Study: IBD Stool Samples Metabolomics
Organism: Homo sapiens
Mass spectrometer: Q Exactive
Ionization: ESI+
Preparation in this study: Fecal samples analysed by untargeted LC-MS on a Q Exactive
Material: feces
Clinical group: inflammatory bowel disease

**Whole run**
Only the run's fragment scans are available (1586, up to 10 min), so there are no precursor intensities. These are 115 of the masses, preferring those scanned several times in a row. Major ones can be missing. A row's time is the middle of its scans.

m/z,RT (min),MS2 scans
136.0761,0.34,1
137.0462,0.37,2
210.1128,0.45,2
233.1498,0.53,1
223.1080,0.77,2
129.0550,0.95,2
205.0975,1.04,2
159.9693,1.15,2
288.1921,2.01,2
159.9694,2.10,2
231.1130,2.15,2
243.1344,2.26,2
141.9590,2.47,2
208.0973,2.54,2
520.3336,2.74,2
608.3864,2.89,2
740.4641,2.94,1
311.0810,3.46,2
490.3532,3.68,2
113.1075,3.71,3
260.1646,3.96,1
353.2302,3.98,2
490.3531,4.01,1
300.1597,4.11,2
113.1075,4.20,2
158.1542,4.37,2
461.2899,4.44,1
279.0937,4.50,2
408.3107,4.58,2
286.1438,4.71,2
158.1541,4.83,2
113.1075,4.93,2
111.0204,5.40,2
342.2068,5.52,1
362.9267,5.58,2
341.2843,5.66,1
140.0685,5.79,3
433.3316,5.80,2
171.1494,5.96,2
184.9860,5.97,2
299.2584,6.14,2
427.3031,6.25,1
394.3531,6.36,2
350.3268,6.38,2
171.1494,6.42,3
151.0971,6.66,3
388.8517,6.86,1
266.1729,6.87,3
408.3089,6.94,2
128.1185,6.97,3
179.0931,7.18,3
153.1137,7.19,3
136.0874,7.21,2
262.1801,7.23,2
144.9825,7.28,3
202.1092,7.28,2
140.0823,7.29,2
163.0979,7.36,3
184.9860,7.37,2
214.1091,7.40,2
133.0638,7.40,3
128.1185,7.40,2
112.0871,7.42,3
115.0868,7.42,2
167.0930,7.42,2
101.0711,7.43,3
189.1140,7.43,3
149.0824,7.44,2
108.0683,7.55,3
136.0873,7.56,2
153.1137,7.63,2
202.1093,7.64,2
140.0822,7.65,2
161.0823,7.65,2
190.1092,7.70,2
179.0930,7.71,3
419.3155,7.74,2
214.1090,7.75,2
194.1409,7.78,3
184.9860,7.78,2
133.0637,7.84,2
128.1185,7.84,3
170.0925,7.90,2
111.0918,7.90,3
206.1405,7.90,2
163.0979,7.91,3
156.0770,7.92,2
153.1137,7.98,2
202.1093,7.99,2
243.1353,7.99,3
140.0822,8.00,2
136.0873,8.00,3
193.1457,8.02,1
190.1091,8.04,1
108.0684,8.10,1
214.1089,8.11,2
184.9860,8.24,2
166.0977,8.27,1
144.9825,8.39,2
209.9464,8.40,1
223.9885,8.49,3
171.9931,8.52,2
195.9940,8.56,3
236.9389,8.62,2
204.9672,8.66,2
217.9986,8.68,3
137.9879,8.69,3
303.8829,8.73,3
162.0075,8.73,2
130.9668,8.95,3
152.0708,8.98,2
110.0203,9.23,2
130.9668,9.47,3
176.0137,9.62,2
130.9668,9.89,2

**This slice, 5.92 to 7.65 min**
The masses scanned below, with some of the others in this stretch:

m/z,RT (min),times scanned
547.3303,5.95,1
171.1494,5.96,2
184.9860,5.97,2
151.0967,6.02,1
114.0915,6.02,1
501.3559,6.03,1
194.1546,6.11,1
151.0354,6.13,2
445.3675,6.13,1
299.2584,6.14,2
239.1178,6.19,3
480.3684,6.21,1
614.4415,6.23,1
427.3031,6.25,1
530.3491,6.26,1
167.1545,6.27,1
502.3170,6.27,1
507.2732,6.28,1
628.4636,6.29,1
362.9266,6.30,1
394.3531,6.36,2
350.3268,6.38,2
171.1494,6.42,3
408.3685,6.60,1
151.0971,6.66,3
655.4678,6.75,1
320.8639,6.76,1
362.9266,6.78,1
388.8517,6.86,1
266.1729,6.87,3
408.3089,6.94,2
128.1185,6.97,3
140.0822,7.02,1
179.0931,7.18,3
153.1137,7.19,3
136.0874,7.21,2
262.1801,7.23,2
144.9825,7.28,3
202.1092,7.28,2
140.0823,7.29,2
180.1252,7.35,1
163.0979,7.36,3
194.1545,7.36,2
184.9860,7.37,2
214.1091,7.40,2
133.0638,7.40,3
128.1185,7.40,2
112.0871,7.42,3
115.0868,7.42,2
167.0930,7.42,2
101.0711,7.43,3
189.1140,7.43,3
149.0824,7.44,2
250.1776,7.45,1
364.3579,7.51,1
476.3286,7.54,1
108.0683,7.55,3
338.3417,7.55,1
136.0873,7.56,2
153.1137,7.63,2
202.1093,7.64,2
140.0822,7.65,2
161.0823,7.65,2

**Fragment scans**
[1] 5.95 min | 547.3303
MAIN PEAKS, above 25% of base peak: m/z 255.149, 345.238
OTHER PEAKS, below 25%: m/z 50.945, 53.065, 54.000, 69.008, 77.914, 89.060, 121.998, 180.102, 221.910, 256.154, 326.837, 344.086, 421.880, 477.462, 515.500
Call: Low-mass fragments fit 89.060 C4H9O2+, 69.008 C2HN2O+. Often a marker: 89.060 (polyethylene glycol unit); isomers are possible. No formula scored well. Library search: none.

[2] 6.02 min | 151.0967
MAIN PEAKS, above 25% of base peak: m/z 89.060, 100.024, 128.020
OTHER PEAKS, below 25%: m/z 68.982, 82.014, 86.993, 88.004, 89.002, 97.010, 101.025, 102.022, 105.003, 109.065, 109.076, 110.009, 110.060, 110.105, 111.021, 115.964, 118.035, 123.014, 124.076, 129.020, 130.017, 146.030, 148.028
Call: Composition C6H15O4+; not identified further. Some main peaks are unassigned, so the spectrum may be mixed.

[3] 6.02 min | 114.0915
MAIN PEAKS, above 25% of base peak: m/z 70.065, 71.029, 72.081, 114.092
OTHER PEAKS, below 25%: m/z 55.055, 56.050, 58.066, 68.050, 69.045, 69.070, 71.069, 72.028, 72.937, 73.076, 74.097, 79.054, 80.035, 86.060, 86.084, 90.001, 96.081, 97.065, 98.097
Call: Ion C6H12NO+, likely [M+H]+ of C6H11NO; structure open.
Possible structures for C6H11NO [M+H]+ (probability): 8% 3-iminohexan-2-one, CCCC(=N)C(C)=O; 5% 2-Acetylpyrrolidine, CC(=O)C1CCCN1; 3% 5-iminohexan-2-one, CC(=N)CCC(C)=O; 84% something else
Peak formulas, by exact mass: 114.092 = precursor; 97.065 = C6H9O+ loss of NH3; 96.081 = C6H10N+ loss of H2O; 79.054 = C6H7+ loss of H2O + NH3; 72.081 = C4H10N+ loss of C2H2O; 70.065 = C4H8N+ loss of C2H4O; 69.070 = C5H9+ loss of CH3NO; 58.066 = C3H8N+ loss of C3H4O; 56.050 = C3H6N+ loss of C3H6O; 55.055 = C4H7+ loss of C2H5NO

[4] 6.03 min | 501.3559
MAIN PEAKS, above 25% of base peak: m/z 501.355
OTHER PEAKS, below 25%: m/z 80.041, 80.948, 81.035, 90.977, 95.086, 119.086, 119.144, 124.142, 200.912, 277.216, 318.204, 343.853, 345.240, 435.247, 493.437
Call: Best ion formula, uncertain: C29H50NaO5+. This ion alone may not settle the call.

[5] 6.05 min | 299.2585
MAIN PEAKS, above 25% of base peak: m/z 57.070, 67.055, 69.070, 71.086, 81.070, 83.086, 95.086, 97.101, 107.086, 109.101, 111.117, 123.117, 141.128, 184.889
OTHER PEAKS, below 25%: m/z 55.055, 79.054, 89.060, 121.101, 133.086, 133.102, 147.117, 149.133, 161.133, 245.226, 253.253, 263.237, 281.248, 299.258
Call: Ion C18H35O3+, likely [M+H]+ of C18H34O3; structure open. Class: Fatty Acyls.
Possible structures for C18H34O3 [M+H]+ (probability): 46% 9-Oxooctadecanoic acid, CCCCCCCCCC(=O)CCCCCCCC(=O)O; 5% 10-Oxooctadecanoic acid, CCCCCCCCC(=O)CCCCCCCCC(=O)O; 4% FA 18:1+1O, CCCCCCCCC1OC1CCCCCCCC(=O)O; 45% something else
Peak formulas, by exact mass: 299.258 = precursor; 281.248 = C18H33O2+ loss of H2O; 263.237 = C18H31O+ loss of 2 H2O; 253.253 = C17H33O+ loss of CH2O2; 245.226 = C18H29+ loss of 3 H2O; 161.133 = C12H17+; 149.133 = C11H17+; 147.117 = C11H15+; 141.128 = C9H17O+; 133.102 = C10H13+; 123.117 = C9H15+; 121.101 = C9H13+; 111.117 = C8H15+; 109.101 = C8H13+; 107.086 = C8H11+; 97.101 = C7H13+; 95.086 = C7H11+; 83.086 = C6H11+; 81.070 = C6H9+; 79.054 = C6H7+; 71.086 = C5H11+; 69.070 = C5H9+; 67.055 = C5H7+; 57.070 = C4H9+; 55.055 = C4H7+

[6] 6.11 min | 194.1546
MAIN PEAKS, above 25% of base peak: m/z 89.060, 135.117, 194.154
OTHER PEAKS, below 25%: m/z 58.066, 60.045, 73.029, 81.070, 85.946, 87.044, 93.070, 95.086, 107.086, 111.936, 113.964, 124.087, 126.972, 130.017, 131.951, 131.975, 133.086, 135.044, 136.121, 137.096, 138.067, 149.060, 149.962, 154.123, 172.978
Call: Best ion formula, uncertain: C12H20NO+. This spectrum alone may not be enough to confirm it.
Peak formulas, by exact mass: 194.154 = precursor; 135.117 = C10H15+ loss of C2H5NO; 107.086 = C8H11+ loss of C4H9NO; 93.070 = C7H9+; 60.045 = C2H6NO+; 58.066 = C3H8N+

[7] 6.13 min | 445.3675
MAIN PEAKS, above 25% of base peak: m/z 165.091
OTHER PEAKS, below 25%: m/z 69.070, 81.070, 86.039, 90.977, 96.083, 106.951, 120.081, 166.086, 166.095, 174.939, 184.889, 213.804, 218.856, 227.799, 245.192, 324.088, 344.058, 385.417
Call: Low-mass fragments fit 120.081 C8H10N+, 81.070 C6H9+, 69.070 C5H9+. Often a marker: 120.081 (phenylalanine immonium); isomers are possible. Ranked ion formulas (unconfirmed): C29H49O3+ 0.14. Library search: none.

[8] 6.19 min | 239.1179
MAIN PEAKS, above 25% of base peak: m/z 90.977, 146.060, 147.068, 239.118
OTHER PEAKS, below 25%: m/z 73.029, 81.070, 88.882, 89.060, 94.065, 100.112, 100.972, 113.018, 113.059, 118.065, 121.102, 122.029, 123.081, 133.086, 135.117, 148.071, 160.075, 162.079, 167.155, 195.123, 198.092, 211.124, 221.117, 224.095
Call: Best ion formula, uncertain: C15H15N2O+. This spectrum alone may not be enough to confirm it.
Peak formulas, by exact mass: 239.118 = precursor; 224.095 = C14H12N2O+•; 211.124 = C14H15N2+ loss of CO; 198.092 = C13H12NO+ loss of C2H3N; 160.075 = C10H10NO+ loss of C5H5N; 147.068 = C9H9NO+•; 146.060 = C9H8NO+ loss of C6H7N; 123.081 = C8H11O+; 118.065 = C8H8N+; 94.065 = C6H8N+; 81.070 = C6H9+

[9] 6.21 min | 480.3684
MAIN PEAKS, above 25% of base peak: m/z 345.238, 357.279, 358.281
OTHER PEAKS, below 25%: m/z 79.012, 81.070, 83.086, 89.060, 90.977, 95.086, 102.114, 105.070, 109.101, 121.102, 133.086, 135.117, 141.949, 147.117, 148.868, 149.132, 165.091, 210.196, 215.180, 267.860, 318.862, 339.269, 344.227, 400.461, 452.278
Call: Composition C28H50NO5+; not identified further. Some main peaks are unassigned, so the spectrum may be mixed.

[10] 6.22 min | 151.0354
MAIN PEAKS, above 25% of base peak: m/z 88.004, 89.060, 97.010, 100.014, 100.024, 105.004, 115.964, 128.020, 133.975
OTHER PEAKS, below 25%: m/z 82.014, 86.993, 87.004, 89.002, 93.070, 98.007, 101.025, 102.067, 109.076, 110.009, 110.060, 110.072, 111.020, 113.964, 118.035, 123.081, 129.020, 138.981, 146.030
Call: Probably not a sample metabolite as such: magnesium adduct ion, MgC5H7N2O2+. This scan alone may not settle the call.

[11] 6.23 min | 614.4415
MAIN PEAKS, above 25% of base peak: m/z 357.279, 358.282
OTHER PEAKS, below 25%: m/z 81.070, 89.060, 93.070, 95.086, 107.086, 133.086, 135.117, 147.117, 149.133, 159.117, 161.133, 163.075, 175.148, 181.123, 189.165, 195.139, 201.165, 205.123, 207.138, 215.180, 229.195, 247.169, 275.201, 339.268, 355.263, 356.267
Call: Best ion formula, uncertain: C37H60NO6+.
Peak formulas, by exact mass: 357.279 = C24H37O2+; 355.263 = C24H35O2+; 339.268 = C24H35O+; 275.201 = C18H27O2+; 247.169 = C16H23O2+; 229.195 = C17H25+; 215.180 = C16H23+; 207.138 = C13H19O2+; 205.123 = C13H17O2+; 201.165 = C15H21+; 195.139 = C12H19O2+; 189.165 = C14H21+; 181.123 = C11H17O2+; 175.148 = C13H19+; 163.075 = C10H11O2+; 161.133 = C12H17+; 159.117 = C12H15+; 149.133 = C11H17+; 147.117 = C11H15+; 135.117 = C10H15+; 107.086 = C8H11+; 95.086 = C7H11+; 93.070 = C7H9+; 81.070 = C6H9+

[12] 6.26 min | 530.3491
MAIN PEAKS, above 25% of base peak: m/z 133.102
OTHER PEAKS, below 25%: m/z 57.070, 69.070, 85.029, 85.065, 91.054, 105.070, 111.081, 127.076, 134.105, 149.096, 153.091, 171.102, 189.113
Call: Ion C31H48NO6+, likely [M+NH4]+ of C31H44O6; structure open. Class: Benzene and substituted derivatives.
Peak formulas, by exact mass: 189.113 = C9H17O4+; 171.102 = C9H15O3+; 153.091 = C9H13O2+; 149.096 = C10H13O+; 133.102 = C10H13+; 127.076 = C7H11O2+; 111.081 = C7H11O+; 91.054 = C7H7+; 85.065 = C5H9O+; 85.029 = C4H5O2+; 57.070 = C4H9+

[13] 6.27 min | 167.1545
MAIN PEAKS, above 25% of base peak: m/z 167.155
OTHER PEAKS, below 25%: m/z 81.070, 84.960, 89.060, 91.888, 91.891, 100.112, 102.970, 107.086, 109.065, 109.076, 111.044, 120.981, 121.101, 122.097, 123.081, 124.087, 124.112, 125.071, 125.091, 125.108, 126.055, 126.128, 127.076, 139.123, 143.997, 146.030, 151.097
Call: Best ion formula, uncertain: C10H19N2+. This spectrum alone may not be enough to confirm it.

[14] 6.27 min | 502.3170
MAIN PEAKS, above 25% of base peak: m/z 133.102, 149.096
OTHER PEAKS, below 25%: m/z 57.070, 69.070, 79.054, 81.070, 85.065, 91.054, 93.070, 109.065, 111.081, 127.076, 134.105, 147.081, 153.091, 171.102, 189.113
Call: Level 3: C29H40O6 | [M+NH4]+ | CCCc1ccc(C2OC(C(O)CO)C3OC(c4ccc(CCC)cc4)OC(CCC)C3O2)cc1 or isomer. Compound class: Benzene and substituted derivatives.
Peak formulas, by exact mass: 189.113 = C9H17O4+; 171.102 = C9H15O3+; 153.091 = C9H13O2+; 149.096 = C10H13O+; 147.081 = C10H11O+; 133.102 = C10H13+; 109.065 = C7H9O+; 91.054 = C7H7+; 85.065 = C5H9O+; 79.054 = C6H7+

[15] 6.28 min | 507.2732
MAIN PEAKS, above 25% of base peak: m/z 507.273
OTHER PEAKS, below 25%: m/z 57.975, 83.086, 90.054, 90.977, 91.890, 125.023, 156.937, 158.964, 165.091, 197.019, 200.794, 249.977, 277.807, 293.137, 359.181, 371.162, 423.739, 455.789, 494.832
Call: Appears at about the same time as scan 14, and the two masses fit one molecule, C29H40O6, as [M+NH4]+ there and [M+Na]+ here. The ion is then C29H40NaO6+.

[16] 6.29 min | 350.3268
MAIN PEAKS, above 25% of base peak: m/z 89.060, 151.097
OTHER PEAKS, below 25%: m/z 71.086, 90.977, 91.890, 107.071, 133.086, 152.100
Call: [M+NH4]+ of C19H40O4; a weak lead is 2-[2-(2-tridecoxyethoxy)ethoxy]ethanol, CCCCCCCCCCCCCOCCOCCOCCO or something close to it. Class: Organooxygen compounds.
Peak formulas, by exact mass: 151.097 = C6H15O4+; 107.071 = C4H11O3+

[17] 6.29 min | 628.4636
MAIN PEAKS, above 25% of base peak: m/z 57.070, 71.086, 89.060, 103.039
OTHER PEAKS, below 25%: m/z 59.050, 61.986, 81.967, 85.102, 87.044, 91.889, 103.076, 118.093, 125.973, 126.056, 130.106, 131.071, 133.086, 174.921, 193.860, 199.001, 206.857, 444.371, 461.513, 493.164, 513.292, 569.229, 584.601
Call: [M+NH4]+ of C31H62O11; a weak lead is CCCCCCCCCCCCCOCCOCCOCCOCCOCCOCCOCCOCCOCC(=O)O or something close to it. Class: Carboxylic acids and derivatives.
Peak formulas, by exact mass: 133.086 = C6H13O3+; 131.071 = C6H11O3+; 103.076 = C5H11O2+; 103.039 = C4H7O3+; 89.060 = C4H9O2+; 87.044 = C4H7O2+; 85.102 = C6H13+; 71.086 = C5H11+; 59.050 = C3H7O+; 57.070 = C4H9+

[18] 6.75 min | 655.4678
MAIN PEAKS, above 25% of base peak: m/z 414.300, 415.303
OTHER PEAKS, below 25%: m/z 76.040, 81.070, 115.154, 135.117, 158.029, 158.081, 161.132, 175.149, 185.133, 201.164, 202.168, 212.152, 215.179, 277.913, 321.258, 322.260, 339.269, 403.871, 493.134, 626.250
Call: Ion C39H63N2O6+, likely [M+NH4]+ of C39H59NO6; structure open. Class: Steroids and steroid derivatives.
Possible structures for C39H59NO6 [M+NH4]+ (probability): 10% CC(C)Cc1ccc(C(C)C(=O)OC2CCC3(C)C(C2)CC(O)C2C3CCC3(C)C(C(C)CCC(=O)NCC(=O)O)CCC23)cc1 (in silico); 4% CC(C)Cc1ccc(C(C)C(=O)OC2CC3CC(O)CCC3(C)C3CCC4(C)C(C(C)CCC(=O)NCC(=O)O)CCC4C23)cc1 (in silico); 86% something else
Peak formulas, by exact mass: 414.300 = C26H40NO3+; 339.269 = C24H35O+; 322.260 = C16H36NO5+; 321.258 = C24H33+; 215.179 = C16H23+; 201.164 = C15H21+; 185.133 = C14H17+; 175.149 = C13H19+; 161.132 = C12H17+; 158.081 = C7H12NO3+; 135.117 = C10H15+; 81.070 = C6H9+; 76.040 = C2H6NO2+

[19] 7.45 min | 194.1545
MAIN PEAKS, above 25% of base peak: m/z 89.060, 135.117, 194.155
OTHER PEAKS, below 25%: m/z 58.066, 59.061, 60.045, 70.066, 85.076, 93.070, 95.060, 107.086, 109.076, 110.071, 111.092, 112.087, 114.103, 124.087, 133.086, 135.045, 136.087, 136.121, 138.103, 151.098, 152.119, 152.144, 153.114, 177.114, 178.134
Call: Best ion formula, uncertain: C12H20NO+. This spectrum alone may not be enough to confirm it.

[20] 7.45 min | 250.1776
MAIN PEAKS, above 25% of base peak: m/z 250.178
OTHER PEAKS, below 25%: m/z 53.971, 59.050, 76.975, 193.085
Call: Composition C13H25NNaO2+; not identified further. This scan alone may not settle the call.

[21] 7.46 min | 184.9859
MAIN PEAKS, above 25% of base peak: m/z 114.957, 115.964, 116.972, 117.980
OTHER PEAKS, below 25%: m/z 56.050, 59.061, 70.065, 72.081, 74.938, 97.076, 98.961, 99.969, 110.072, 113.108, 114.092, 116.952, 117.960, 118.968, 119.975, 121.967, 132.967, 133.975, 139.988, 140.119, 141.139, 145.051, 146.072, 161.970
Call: Likely inorganic or metal-containing ion. This scan alone may not settle the call.

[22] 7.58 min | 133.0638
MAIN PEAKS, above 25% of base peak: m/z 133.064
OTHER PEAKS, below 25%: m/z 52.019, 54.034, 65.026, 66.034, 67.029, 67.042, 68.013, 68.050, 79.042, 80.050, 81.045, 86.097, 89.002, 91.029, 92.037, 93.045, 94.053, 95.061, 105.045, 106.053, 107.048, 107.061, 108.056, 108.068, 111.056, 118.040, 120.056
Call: Mass differences fit HCN to 106.053. Low-mass fragments fit 120.056 C6H6N3+, 118.040 C6H4N3+, 105.045 C6H5N2+, 93.045 C5H5N2+, 91.029 C5H3N2+, 86.097 C5H12N+, 66.034 C4H4N+. No formula scored well. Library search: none.

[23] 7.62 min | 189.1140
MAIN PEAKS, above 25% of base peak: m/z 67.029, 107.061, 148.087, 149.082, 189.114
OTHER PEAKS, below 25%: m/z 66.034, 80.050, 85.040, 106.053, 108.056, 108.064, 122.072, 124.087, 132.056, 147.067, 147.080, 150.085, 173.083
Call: Best ion formula, uncertain: C10H13N4+.
Peak formulas, by exact mass: 189.114 = precursor; 173.083 = C9H9N4+ loss of CH4; 149.082 = C7H9N4+ loss of C3H4; 148.087 = C8H10N3+ loss of C2H3N; 147.067 = C7H7N4+ loss of C3H6; 124.087 = C6H10N3+ loss of C4H3N; 122.072 = C6H8N3+ loss of C4H5N; 108.056 = C5H6N3+ loss of C5H7N; 107.061 = C6H7N2+ loss of C4H6N2; 80.050 = C5H6N+; 67.029 = C3H3N2+; 66.034 = C4H4N+

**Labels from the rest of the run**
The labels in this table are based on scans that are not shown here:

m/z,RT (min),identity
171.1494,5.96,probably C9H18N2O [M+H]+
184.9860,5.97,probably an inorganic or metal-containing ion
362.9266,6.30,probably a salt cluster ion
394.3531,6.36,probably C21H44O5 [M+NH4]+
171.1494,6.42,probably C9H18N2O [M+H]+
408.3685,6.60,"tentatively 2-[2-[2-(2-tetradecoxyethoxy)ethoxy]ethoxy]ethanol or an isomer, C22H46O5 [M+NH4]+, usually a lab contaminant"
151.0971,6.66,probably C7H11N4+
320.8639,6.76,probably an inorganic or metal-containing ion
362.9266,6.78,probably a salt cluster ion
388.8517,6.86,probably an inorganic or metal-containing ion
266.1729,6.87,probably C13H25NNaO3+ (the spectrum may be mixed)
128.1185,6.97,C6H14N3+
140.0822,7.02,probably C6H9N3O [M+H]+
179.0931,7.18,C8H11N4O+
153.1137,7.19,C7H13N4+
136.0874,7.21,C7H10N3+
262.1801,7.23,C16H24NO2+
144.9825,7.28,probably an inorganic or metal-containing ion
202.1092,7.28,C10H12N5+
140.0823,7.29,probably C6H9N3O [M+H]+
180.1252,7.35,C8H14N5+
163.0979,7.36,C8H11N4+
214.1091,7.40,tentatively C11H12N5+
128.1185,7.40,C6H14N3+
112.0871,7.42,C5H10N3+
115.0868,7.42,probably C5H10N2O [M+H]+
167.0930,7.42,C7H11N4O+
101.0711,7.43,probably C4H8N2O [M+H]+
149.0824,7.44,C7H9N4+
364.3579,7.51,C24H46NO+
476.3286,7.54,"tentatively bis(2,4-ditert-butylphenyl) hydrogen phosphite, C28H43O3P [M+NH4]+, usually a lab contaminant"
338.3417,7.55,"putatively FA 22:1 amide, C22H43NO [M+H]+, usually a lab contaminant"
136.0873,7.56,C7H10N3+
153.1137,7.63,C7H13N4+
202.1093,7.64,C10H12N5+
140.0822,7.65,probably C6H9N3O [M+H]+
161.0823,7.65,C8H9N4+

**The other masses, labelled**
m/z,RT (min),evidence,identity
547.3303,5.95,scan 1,unassigned
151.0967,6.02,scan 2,probably C6H15O4+ (the spectrum may be mixed)
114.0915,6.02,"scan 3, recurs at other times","probably C6H11NO [M+H]+ (perhaps background, or a peak's tail)"
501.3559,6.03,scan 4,tentatively C29H50NaO5+
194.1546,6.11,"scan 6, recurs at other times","tentatively C12H20NO+ (perhaps background, or a peak's tail)"
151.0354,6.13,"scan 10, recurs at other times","probably a magnesium adduct ion (perhaps background, or a peak's tail)"
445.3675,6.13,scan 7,unassigned
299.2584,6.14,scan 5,probably C18H34O3 [M+H]+
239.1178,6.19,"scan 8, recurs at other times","tentatively C15H15N2O+ (perhaps background, or a peak's tail)"
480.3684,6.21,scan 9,probably C28H50NO5+ (the spectrum may be mixed)
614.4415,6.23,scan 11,tentatively C37H60NO6+
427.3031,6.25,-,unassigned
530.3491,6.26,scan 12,probably C31H44O6 [M+NH4]+
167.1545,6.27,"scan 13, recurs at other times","tentatively C10H19N2+ (perhaps background, or a peak's tail)"
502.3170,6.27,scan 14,"tentatively CCCc1ccc(C2OC(C(O)CO)C3OC(c4ccc(CCC)cc4)OC(CCC)C3O2)cc1 or an isomer, C29H40O6 [M+NH4]+"
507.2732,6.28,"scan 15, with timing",probably [M+Na]+ of the molecule that gives 502.3170 (C29H40O6)
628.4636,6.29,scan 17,"tentatively CCCCCCCCCCCCCOCCOCCOCCOCCOCCOCCOCCOCCOCC(=O)O or an isomer, C31H62O11 [M+NH4]+, usually a lab contaminant"
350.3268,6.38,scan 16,"tentatively 2-[2-(2-tridecoxyethoxy)ethoxy]ethanol or an isomer, C19H40O4 [M+NH4]+, usually a lab contaminant"
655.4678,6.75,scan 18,probably C39H59NO6 [M+NH4]+
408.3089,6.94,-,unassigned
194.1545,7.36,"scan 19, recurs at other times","tentatively C12H20NO+ (perhaps background, or a peak's tail)"
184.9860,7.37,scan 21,probably an inorganic or metal-containing ion
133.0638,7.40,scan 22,unassigned
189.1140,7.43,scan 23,tentatively C10H13N4+
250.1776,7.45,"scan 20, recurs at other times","probably C13H25NNaO2+ (perhaps background, or a peak's tail)"
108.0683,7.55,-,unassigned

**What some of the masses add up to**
- At 6.27 min, 2 masses probably come from one molecule, tentatively CCCc1ccc(C2OC(C(O)CO)C3OC(c4ccc(CCC)cc4)OC(CCC)C3O2)cc1 or an isomer (C29H40O6): 502.3170 [M+NH4]+ and 507.2732 [M+Na]+.